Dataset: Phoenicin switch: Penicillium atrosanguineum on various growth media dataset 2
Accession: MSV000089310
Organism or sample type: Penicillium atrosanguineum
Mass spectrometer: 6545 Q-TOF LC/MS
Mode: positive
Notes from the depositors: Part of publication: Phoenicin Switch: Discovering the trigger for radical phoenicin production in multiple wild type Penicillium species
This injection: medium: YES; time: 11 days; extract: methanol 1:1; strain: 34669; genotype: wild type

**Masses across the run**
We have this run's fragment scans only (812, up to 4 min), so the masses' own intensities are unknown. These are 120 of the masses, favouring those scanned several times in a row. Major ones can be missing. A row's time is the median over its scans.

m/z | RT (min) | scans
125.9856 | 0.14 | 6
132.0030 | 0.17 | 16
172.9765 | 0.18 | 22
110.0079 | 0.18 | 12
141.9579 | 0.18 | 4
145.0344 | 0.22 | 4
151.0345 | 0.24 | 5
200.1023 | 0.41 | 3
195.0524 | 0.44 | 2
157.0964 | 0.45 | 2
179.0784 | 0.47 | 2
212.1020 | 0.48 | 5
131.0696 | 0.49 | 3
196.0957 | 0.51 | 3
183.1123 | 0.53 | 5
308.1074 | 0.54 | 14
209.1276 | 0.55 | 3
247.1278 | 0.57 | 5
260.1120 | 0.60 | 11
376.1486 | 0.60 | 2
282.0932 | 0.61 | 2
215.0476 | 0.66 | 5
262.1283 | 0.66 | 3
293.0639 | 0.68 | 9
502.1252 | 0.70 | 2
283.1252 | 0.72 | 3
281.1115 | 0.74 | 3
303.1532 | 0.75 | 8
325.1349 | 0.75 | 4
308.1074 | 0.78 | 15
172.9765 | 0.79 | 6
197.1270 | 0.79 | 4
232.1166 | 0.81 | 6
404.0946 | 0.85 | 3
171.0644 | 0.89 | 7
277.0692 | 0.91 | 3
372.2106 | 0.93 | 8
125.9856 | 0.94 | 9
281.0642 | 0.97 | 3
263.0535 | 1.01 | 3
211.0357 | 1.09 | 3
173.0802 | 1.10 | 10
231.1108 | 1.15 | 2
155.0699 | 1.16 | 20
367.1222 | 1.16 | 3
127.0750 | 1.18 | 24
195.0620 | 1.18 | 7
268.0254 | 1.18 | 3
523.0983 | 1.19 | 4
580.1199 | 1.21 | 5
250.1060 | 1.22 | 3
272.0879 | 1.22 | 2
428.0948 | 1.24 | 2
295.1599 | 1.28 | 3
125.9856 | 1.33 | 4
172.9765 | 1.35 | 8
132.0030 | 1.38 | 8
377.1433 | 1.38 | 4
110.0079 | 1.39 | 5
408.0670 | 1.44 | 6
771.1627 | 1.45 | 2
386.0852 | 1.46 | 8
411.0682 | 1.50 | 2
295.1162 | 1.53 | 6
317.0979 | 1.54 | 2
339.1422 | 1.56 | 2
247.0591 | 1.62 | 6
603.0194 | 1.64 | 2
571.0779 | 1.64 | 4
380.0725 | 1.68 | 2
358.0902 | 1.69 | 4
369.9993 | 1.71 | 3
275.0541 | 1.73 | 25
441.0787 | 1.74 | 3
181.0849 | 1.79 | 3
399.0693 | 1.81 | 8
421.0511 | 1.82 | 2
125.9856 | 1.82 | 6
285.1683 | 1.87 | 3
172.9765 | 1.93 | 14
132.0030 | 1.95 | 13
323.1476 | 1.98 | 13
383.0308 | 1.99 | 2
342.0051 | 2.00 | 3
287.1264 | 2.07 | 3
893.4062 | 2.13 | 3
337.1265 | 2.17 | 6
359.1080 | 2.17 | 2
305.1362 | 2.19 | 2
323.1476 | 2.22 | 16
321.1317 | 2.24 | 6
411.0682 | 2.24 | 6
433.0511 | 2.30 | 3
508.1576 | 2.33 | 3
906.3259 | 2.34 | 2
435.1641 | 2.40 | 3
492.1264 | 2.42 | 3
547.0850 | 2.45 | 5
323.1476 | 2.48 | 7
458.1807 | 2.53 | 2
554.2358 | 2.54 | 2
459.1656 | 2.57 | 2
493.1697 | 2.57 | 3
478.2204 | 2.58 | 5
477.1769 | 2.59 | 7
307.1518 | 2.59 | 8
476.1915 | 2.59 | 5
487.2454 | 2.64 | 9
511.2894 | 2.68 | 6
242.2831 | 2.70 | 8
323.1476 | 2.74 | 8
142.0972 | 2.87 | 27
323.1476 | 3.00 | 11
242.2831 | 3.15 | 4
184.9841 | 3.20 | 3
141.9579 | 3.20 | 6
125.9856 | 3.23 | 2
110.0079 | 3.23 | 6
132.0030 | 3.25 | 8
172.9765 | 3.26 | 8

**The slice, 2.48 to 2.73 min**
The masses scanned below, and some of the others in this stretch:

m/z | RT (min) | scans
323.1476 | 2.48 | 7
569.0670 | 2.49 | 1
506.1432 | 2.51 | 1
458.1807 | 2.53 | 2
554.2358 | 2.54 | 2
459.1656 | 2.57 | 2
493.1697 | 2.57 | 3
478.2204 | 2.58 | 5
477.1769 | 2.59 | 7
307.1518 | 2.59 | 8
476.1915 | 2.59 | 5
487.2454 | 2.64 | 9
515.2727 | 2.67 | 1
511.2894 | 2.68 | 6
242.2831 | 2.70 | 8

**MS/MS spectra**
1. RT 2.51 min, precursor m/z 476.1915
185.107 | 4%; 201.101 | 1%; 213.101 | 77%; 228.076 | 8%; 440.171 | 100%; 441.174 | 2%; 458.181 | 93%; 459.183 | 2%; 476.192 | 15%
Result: Ion C25H26N5O5+, likely [M+H]+ of C25H25N5O5; structure open. Class: Diazanaphthalenes.
Possible structures for C25H25N5O5 [M+H]+ (probability):
- CC1(C)NC2N(C1=O)c1ccccc1C2(O)CC1C(=O)NC(C)(O)c2nc3ccccc3c(=O)n21 (in silico), p=0.19
- not listed, p=0.81
Annotated peaks:
- 476.192: C25H26N5O5+ precursor
- 458.181: C25H24N5O4+ loss of H2O
- 440.171: C25H22N5O3+ loss of 2 H2O
- 228.076: C12H10N3O2+
- 213.101: C13H13N2O+
- 185.107: C12H13N2+

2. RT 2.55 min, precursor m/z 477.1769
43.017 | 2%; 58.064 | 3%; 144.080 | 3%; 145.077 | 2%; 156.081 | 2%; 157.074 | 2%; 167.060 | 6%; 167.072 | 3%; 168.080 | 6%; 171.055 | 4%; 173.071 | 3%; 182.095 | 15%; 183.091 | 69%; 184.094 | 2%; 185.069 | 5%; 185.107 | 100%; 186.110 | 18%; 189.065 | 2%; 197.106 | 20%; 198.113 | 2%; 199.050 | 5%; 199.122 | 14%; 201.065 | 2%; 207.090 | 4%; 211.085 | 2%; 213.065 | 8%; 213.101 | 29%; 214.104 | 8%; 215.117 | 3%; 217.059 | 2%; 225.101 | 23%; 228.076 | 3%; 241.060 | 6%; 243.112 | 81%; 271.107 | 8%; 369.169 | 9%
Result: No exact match. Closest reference: Tryptoquivaline Q, CC1(C)NC2N(C1=O)c1ccccc1C2(O)CC(C(=O)O)n1cnc2ccccc2c1=O ([M+H]+ 435.1663), shifted by +42.0106 (+C2H2O). 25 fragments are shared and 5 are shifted. That gives C25H24N4O6 ([M+H]+). The scaffold is a hypothesis.
Annotated peaks:
- 271.107: C15H15N2O3+
- 243.112: C14H15N2O2+
- 225.101: C14H13N2O+
- 217.059: C11H9N2O3+
- 213.101: C13H13N2O+
- 213.065: C12H9N2O2+
- 211.085: C13H11N2O+
- 207.090: C14H11N2+
- 199.122: C13H15N2+
- 198.113: C10H16NO3+
- 197.106: C13H13N2+
- 189.065: C10H9N2O2+
- 185.107: C12H13N2+
- 185.069: C11H9N2O+
- 183.091: C12H11N2+
- 182.095: C13H12N+
- 173.071: C10H9N2O+
- 171.055: C10H7N2O+
- 168.080: C12H10N+
- 157.074: C10H9N2+
- 156.081: C11H10N+
- 144.080: C10H10N+

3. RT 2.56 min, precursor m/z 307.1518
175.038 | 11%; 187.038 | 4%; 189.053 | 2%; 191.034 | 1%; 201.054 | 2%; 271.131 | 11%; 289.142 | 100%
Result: Ion C17H23O5+, likely [M+H]+ of C17H22O5; structure open.
Annotated peaks:
- 289.142: C17H21O4+ loss of H2O
- 271.131: C17H19O3+ loss of 2 H2O
- 175.038: C10H7O3+

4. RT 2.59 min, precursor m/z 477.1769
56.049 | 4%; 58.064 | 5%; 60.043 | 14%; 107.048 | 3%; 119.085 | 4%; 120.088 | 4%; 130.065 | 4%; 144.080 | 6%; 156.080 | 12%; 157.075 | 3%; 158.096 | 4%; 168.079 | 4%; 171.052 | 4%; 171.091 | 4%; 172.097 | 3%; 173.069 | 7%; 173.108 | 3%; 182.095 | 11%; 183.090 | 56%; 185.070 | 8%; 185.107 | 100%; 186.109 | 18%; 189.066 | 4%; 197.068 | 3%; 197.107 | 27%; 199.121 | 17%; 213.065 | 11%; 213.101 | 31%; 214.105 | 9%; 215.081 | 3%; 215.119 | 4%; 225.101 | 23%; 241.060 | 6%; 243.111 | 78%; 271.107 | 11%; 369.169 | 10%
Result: Ion C25H25N4O6+, likely [M+H]+ of C25H24N4O6; structure open.
Possible structures for C25H24N4O6 [M+H]+ (probability):
- CC(=O)c1nc2ccccc2c(=O)n1C(CC1(O)c2ccccc2N2C(=O)C(C)(C)NC21)C(=O)O, p=0.17
- not listed, p=0.83
Annotated peaks:
- 271.107: C15H15N2O3+
- 243.111: C14H15N2O2+
- 241.060: C13H9N2O3+
- 225.101: C14H13N2O+
- 215.119: C13H15N2O+
- 213.101: C13H13N2O+
- 213.065: C12H9N2O2+
- 197.107: C13H13N2+
- 185.107: C12H13N2+
- 185.070: C11H9N2O+
- 183.090: C12H11N2+
- 182.095: C13H12N+
- 173.069: C10H9N2O+
- 171.091: C11H11N2+
- 156.080: C11H10N+
- 144.080: C10H10N+
- 130.065: C9H8N+
- 60.043: C2H6NO+
- 58.064: C3H8N+

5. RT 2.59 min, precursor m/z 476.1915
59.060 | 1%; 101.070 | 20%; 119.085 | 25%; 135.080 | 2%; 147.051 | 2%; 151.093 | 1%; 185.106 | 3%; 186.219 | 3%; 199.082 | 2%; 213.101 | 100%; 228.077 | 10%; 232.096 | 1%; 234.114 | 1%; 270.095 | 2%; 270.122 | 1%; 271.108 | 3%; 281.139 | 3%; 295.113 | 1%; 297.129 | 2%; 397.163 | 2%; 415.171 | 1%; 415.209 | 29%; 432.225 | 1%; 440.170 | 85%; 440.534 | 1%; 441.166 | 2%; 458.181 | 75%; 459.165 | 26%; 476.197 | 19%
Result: Ion C25H26N5O5+, likely [M+H]+ of C25H25N5O5; structure open. Class: Diazanaphthalenes.
Possible structures for C25H25N5O5 [M+H]+ (probability):
- CC1(C)NC2N(C1=O)c1ccccc1C2(O)CC1C(=O)NC(C)(O)c2nc3ccccc3c(=O)n21 (in silico), p=0.19
- not listed, p=0.81
Annotated peaks:
- 476.197: C25H26N5O5+ precursor
- 459.165: C25H23N4O5+ loss of NH3
- 458.181: C25H24N5O4+ loss of H2O
- 440.170: C25H22N5O3+ loss of 2 H2O
- 228.077: C12H10N3O2+
- 213.101: C13H13N2O+
- 119.085: C9H11+
- 101.070: C4H9N2O+

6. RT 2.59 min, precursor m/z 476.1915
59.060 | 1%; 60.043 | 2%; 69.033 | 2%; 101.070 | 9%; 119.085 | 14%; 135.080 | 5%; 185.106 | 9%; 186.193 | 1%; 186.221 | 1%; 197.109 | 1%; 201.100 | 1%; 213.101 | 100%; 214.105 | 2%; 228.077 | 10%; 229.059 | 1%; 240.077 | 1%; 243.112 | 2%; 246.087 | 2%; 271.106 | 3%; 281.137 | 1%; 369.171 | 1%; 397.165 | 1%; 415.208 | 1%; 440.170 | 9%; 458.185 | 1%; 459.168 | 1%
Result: Ion C25H26N5O5+, likely [M+H]+ of C25H25N5O5; structure open. Class: Diazanaphthalenes.
Possible structures for C25H25N5O5 [M+H]+ (probability):
- CC1(C)NC2N(C1=O)c1ccccc1C2(O)CC1C(=O)NC(C)(O)c2nc3ccccc3c(=O)n21 (in silico), p=0.15
- not listed, p=0.85
Annotated peaks:
- 440.170: C25H22N5O3+ loss of 2 H2O
- 228.077: C12H10N3O2+
- 213.101: C13H13N2O+
- 185.106: C12H13N2+
- 135.080: C9H11O+
- 119.085: C9H11+
- 101.070: C4H9N2O+

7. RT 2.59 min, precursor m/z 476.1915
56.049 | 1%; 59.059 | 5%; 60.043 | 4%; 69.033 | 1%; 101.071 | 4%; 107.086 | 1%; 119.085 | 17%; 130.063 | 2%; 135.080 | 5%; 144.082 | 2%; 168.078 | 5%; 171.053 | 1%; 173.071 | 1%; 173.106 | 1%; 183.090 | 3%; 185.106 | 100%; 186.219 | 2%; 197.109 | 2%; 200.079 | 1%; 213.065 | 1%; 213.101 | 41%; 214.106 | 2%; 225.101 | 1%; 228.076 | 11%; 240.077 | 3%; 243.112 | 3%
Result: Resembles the [M+H]+ spectrum of Scequinadoline I (CC(C)C1(O)NC(=O)C(CC2(O)c3ccccc3N3C(=O)C(C)(C)NC32)n2c1nc1ccccc1c2=O, m/z 504.2241); the precursor differs by -C2H4. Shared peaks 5, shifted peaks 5. Likely C25H25N5O5, observed as [M+H]+. The scaffold is a hypothesis.
Annotated peaks:
- 240.077: C13H10N3O2+
- 228.076: C12H10N3O2+
- 213.101: C13H13N2O+
- 185.106: C12H13N2+
- 183.090: C12H11N2+
- 173.071: C10H9N2O+
- 144.082: C10H10N+
- 130.063: C9H8N+

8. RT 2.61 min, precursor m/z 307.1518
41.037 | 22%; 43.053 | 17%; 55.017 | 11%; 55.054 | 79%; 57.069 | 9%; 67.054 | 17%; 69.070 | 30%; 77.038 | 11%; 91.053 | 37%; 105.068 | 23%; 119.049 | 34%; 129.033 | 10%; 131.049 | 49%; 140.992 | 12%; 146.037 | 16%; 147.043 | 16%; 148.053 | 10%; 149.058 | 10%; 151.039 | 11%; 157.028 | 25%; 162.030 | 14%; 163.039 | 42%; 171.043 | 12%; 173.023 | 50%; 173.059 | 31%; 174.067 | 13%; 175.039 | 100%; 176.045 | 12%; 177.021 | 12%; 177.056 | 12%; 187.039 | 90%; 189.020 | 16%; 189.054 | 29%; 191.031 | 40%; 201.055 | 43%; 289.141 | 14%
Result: Ion C17H23O5+, likely [M+H]+ of C17H22O5; structure open.
Possible structures for C17H22O5 [M+H]+ (probability):
- CCCCCCCC1CC2=CC(=O)C(C(=O)O)=C(O)C2=CO1, p=0.15
- not listed, p=0.85
Annotated peaks:
- 289.141: C17H21O4+ loss of H2O
- 191.031: C10H7O4+
- 189.054: C11H9O3+
- 177.056: C10H9O3+
- 175.039: C10H7O3+
- 173.059: C11H9O2+
- 163.039: C9H7O3+
- 151.039: C8H7O3+
- 149.058: C9H9O2+
- 147.043: C9H7O2+
- 131.049: C9H7O+
- 129.033: C9H5O+
- 119.049: C8H7O+
- 105.068: C8H9+
- 91.053: C7H7+
- 77.038: C6H5+
- 69.070: C5H9+
- 67.054: C5H7+
- 57.069: C4H9+
- 55.054: C4H7+
- 55.017: C3H3O+
- 43.053: C3H7+
- 41.037: C3H5+

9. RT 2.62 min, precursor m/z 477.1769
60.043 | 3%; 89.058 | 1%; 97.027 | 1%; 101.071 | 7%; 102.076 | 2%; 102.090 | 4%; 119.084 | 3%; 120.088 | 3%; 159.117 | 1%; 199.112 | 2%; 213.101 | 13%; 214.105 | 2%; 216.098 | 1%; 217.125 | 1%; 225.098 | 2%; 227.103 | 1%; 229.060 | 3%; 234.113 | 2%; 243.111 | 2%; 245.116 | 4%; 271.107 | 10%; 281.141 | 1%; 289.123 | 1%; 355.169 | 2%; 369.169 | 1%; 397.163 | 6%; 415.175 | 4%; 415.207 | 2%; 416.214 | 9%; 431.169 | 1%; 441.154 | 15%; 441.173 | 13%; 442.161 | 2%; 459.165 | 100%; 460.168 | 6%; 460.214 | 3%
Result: Ion C25H25N4O6+, likely [M+H]+ of C25H24N4O6; structure open.
Annotated peaks:
- 459.165: C25H23N4O5+ loss of H2O
- 441.154: C25H21N4O4+ loss of 2 H2O
- 271.107: C15H15N2O3+
- 245.116: C15H17O3+
- 213.101: C13H13N2O+
- 101.071: C4H9N2O+

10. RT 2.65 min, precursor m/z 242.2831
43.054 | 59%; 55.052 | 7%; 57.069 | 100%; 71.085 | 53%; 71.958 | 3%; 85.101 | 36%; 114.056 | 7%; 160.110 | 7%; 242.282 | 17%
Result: The ion is C16H36N+. Class: Organonitrogen compounds.
Annotated peaks:
- 242.282: C16H36N+ precursor
- 85.101: C6H13+
- 71.085: C5H11+
- 57.069: C4H9+
- 55.052: C4H7+
- 43.054: C3H7+

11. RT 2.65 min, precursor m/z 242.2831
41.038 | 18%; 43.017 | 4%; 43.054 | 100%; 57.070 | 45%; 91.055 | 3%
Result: The ion is C16H36N+. Class: Organonitrogen compounds.
Annotated peaks:
- 57.070: C4H9+
- 43.054: C3H7+
- 41.038: C3H5+

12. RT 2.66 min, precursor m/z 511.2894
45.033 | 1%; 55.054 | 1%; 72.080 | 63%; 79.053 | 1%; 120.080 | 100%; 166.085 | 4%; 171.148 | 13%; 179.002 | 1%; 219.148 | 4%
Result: The ion is C28H39N4O5+.
Annotated peaks:
- 171.148: C9H19N2O+
- 120.080: C8H10N+
- 72.080: C4H10N+

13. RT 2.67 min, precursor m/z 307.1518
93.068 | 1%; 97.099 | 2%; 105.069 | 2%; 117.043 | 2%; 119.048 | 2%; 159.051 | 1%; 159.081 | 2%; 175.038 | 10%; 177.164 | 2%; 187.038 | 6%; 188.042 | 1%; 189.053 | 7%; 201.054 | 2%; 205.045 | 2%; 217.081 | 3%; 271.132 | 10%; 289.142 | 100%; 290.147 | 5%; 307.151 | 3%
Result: Ion C17H23O5+, likely [M+H]+ of C17H22O5; structure open.
Annotated peaks:
- 307.151: C17H23O5+ precursor
- 289.142: C17H21O4+ loss of H2O
- 271.132: C17H19O3+ loss of 2 H2O
- 189.053: C11H9O3+
- 175.038: C10H7O3+

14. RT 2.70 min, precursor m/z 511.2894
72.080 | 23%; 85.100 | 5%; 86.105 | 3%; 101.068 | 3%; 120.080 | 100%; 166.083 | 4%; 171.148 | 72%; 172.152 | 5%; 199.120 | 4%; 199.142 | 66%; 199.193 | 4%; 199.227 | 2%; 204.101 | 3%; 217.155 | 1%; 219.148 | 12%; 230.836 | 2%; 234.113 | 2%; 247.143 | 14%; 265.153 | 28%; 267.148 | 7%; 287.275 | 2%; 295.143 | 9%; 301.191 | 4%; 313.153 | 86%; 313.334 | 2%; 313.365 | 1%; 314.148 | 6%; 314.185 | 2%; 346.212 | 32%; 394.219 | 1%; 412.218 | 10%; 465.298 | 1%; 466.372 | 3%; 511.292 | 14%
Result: Ion C28H39N4O5+, likely [M+H]+ of C28H38N4O5; structure open. Class: Polypeptides.
Possible structures for C28H38N4O5 [M+H]+ (probability):
- CC(C)C(N)C(=O)NC(C(=O)NC(Cc1ccccc1)C(=O)NC(Cc1ccccc1)C(=O)O)C(C)C (in silico), p=0.20
- Bilaid A, CC(C)C(NC(=O)C(N)Cc1ccccc1)C(=O)NC(C(=O)NC(Cc1ccccc1)C(=O)O)C(C)C, p=0.03
- not listed, p=0.77
Annotated peaks:
- 511.292: C28H39N4O5+ precursor
- 412.218: C23H30N3O4+ loss of C5H9NO
- 314.148: C17H20N3O3+
- 267.148: C17H19N2O+
- 265.153: C14H21N2O3+
- 247.143: C14H19N2O2+
- 219.148: C13H19N2O+
- 199.142: C10H19N2O2+
- 171.148: C9H19N2O+
- 120.080: C8H10N+
- 85.100: C6H13+
- 72.080: C4H10N+

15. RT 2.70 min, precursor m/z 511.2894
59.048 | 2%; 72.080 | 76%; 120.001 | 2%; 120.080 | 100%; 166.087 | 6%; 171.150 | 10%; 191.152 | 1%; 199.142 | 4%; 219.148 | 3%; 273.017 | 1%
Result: The ion is C28H39N4O5+.
Annotated peaks:
- 199.142: C10H19N2O2+
- 171.150: C9H19N2O+
- 166.087: C9H12NO2+
- 120.080: C8H10N+
- 72.080: C4H10N+

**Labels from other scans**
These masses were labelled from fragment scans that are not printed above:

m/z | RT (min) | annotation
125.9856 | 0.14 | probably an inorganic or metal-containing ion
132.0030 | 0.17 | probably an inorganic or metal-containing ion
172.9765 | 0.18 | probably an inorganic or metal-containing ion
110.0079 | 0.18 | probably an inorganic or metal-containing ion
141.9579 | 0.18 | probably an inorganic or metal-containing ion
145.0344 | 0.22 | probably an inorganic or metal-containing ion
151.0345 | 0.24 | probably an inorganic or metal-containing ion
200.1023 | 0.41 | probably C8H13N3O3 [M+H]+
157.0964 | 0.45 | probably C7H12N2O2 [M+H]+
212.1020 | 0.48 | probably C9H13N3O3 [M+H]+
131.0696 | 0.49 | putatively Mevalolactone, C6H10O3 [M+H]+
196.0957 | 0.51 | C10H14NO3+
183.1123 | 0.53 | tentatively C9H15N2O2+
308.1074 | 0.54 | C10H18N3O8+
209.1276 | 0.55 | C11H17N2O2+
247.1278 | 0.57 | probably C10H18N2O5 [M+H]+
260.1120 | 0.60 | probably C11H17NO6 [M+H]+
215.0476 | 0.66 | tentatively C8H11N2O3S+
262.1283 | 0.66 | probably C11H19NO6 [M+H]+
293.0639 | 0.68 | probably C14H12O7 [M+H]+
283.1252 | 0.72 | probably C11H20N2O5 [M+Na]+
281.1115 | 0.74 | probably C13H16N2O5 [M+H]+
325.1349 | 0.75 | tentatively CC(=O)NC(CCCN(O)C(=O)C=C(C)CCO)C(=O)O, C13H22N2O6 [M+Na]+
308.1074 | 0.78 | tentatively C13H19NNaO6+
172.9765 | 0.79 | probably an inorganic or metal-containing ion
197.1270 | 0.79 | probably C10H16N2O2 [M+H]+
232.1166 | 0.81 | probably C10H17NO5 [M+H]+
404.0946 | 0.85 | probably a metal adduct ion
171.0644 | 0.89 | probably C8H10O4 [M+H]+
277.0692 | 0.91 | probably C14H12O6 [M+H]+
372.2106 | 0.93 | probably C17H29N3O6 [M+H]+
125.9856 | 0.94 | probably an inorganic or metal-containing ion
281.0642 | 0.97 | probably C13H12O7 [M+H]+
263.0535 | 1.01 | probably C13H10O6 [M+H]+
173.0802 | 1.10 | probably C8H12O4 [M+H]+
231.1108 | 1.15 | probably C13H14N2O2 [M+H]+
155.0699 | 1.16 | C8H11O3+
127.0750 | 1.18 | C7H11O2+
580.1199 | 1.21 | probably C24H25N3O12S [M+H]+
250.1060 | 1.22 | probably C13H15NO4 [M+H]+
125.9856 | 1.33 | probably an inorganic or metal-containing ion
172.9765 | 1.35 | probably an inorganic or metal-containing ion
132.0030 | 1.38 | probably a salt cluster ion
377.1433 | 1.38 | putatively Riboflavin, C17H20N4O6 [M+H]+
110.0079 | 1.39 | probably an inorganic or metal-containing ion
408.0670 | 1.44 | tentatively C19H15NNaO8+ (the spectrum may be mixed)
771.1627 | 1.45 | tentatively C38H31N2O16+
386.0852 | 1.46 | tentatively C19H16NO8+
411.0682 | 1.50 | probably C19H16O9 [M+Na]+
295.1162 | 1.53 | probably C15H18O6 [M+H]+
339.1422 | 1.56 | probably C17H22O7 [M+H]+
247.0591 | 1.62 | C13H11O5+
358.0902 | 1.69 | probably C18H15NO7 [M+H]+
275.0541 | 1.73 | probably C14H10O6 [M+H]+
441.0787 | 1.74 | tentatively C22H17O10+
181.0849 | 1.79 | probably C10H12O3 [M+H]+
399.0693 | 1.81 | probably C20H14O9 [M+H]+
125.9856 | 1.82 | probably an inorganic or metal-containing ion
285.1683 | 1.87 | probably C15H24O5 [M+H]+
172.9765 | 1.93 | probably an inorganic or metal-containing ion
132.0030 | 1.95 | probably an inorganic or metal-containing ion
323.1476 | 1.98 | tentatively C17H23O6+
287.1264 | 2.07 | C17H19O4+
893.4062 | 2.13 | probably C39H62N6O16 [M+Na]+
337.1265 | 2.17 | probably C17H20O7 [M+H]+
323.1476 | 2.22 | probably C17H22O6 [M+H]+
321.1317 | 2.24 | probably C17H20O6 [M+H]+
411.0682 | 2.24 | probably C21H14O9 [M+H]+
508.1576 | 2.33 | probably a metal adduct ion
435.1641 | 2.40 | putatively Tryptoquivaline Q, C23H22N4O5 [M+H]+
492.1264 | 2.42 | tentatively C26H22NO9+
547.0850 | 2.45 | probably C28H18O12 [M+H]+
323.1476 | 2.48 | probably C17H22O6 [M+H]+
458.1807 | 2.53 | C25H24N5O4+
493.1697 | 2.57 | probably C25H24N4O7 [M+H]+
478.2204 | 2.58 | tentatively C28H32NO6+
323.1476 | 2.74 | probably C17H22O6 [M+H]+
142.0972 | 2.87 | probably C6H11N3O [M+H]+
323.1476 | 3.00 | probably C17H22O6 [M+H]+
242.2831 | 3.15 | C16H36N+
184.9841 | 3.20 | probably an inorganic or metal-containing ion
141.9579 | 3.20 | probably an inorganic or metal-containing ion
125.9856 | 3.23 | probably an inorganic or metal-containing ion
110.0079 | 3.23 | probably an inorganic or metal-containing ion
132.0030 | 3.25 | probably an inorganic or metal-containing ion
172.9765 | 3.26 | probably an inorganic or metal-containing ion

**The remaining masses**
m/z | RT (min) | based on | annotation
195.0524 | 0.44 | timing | probably [M+K]+ of the molecule that gives 157.0964 (C7H12N2O2)
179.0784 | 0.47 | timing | probably [M+Na]+ of the molecule that gives 157.0964 (C7H12N2O2)
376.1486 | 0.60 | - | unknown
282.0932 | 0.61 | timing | probably [M+Na]+ of the molecule that gives 260.1120 (C11H17NO6)
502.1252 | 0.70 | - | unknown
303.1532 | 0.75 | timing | probably [M+H]+ of the molecule that gives 325.1349 (tentatively CC(=O)NC(CCCN(O)C(=O)C=C(C)CCO)C(=O)O)
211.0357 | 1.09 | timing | probably [M+K]+ of the molecule that gives 173.0802 (C8H12O4)
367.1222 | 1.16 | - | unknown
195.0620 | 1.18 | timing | probably [M+Na]+ of the molecule that gives 173.0802 (C8H12O4)
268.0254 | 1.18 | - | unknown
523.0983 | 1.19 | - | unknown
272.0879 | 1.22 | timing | probably [M+Na]+ of the molecule that gives 250.1060 (C13H15NO4)
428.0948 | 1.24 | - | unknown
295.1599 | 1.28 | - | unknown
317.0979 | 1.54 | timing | probably [M+Na]+ of the molecule that gives 295.1162 (C15H18O6)
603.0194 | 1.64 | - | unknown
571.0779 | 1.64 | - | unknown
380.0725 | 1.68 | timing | probably [M+Na]+ of the molecule that gives 358.0902 (C18H15NO7)
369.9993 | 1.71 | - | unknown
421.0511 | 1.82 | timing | probably [M+Na]+ of the molecule that gives 399.0693 (C20H14O9)
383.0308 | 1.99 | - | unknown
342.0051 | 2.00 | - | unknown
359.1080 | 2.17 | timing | probably [M+Na]+ of the molecule that gives 337.1265 (C17H20O7)
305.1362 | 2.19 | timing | probably [M+H-H2O]+ of the molecule that gives 323.1476 (C17H22O6)
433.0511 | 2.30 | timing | probably [M+Na]+ of the molecule that gives 411.0682 (C21H14O9)
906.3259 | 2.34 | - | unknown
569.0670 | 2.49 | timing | probably [M+Na]+ of the molecule that gives 547.0850 (C28H18O12)
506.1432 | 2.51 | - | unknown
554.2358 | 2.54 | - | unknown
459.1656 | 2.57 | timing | probably [M+H-H2O]+ of the molecule that gives 477.1769 (C25H24N4O6)
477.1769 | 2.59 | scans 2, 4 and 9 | probably C25H24N4O6 [M+H]+
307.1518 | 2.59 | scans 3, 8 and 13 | probably C17H22O5 [M+H]+
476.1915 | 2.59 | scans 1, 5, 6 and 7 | probably C25H25N5O5 [M+H]+
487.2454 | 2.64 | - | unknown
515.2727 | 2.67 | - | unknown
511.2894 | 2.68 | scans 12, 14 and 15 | probably C28H38N4O5 [M+H]+
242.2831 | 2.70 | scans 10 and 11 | C16H36N+

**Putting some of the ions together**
- At 0.45 min, 3 masses probably come from one molecule, C7H12N2O2: 157.0964 [M+H]+, 179.0784 [M+Na]+ and 195.0524 [M+K]+.
- At 0.60 min, 2 masses probably come from one molecule, C11H17NO6: 260.1120 [M+H]+ and 282.0932 [M+Na]+.
- At 0.75 min, 2 masses probably come from one molecule, tentatively CC(=O)NC(CCCN(O)C(=O)C=C(C)CCO)C(=O)O (C13H22N2O6): 325.1349 [M+Na]+ and 303.1532 [M+H]+.
- At 1.10 min, 3 masses probably come from one molecule, C8H12O4: 173.0802 [M+H]+, 195.0620 [M+Na]+ and 211.0357 [M+K]+.
- At 1.22 min, 2 masses probably come from one molecule, C13H15NO4: 250.1060 [M+H]+ and 272.0879 [M+Na]+.
- At 1.53 min, 2 masses probably come from one molecule, C15H18O6: 295.1162 [M+H]+ and 317.0979 [M+Na]+.
- At 1.69 min, 2 masses probably come from one molecule, C18H15NO7: 358.0902 [M+H]+ and 380.0725 [M+Na]+.
- At 1.81 min, 2 masses probably come from one molecule, C20H14O9: 399.0693 [M+H]+ and 421.0511 [M+Na]+.
- At 2.17 min, 2 masses probably come from one molecule, C17H20O7: 337.1265 [M+H]+ and 359.1080 [M+Na]+.
- At 2.22 min, 2 masses probably come from one molecule, C17H22O6: 323.1476 [M+H]+ and 305.1362 [M+H-H2O]+.
- At 2.24 min, 2 masses probably come from one molecule, C21H14O9: 411.0682 [M+H]+ and 433.0511 [M+Na]+.
- At 2.45 min, 2 masses probably come from one molecule, C28H18O12: 547.0850 [M+H]+ and 569.0670 [M+Na]+.
- At 2.59 min, 2 masses probably come from one molecule, C25H24N4O6: 477.1769 [M+H]+ and 459.1656 [M+H-H2O]+.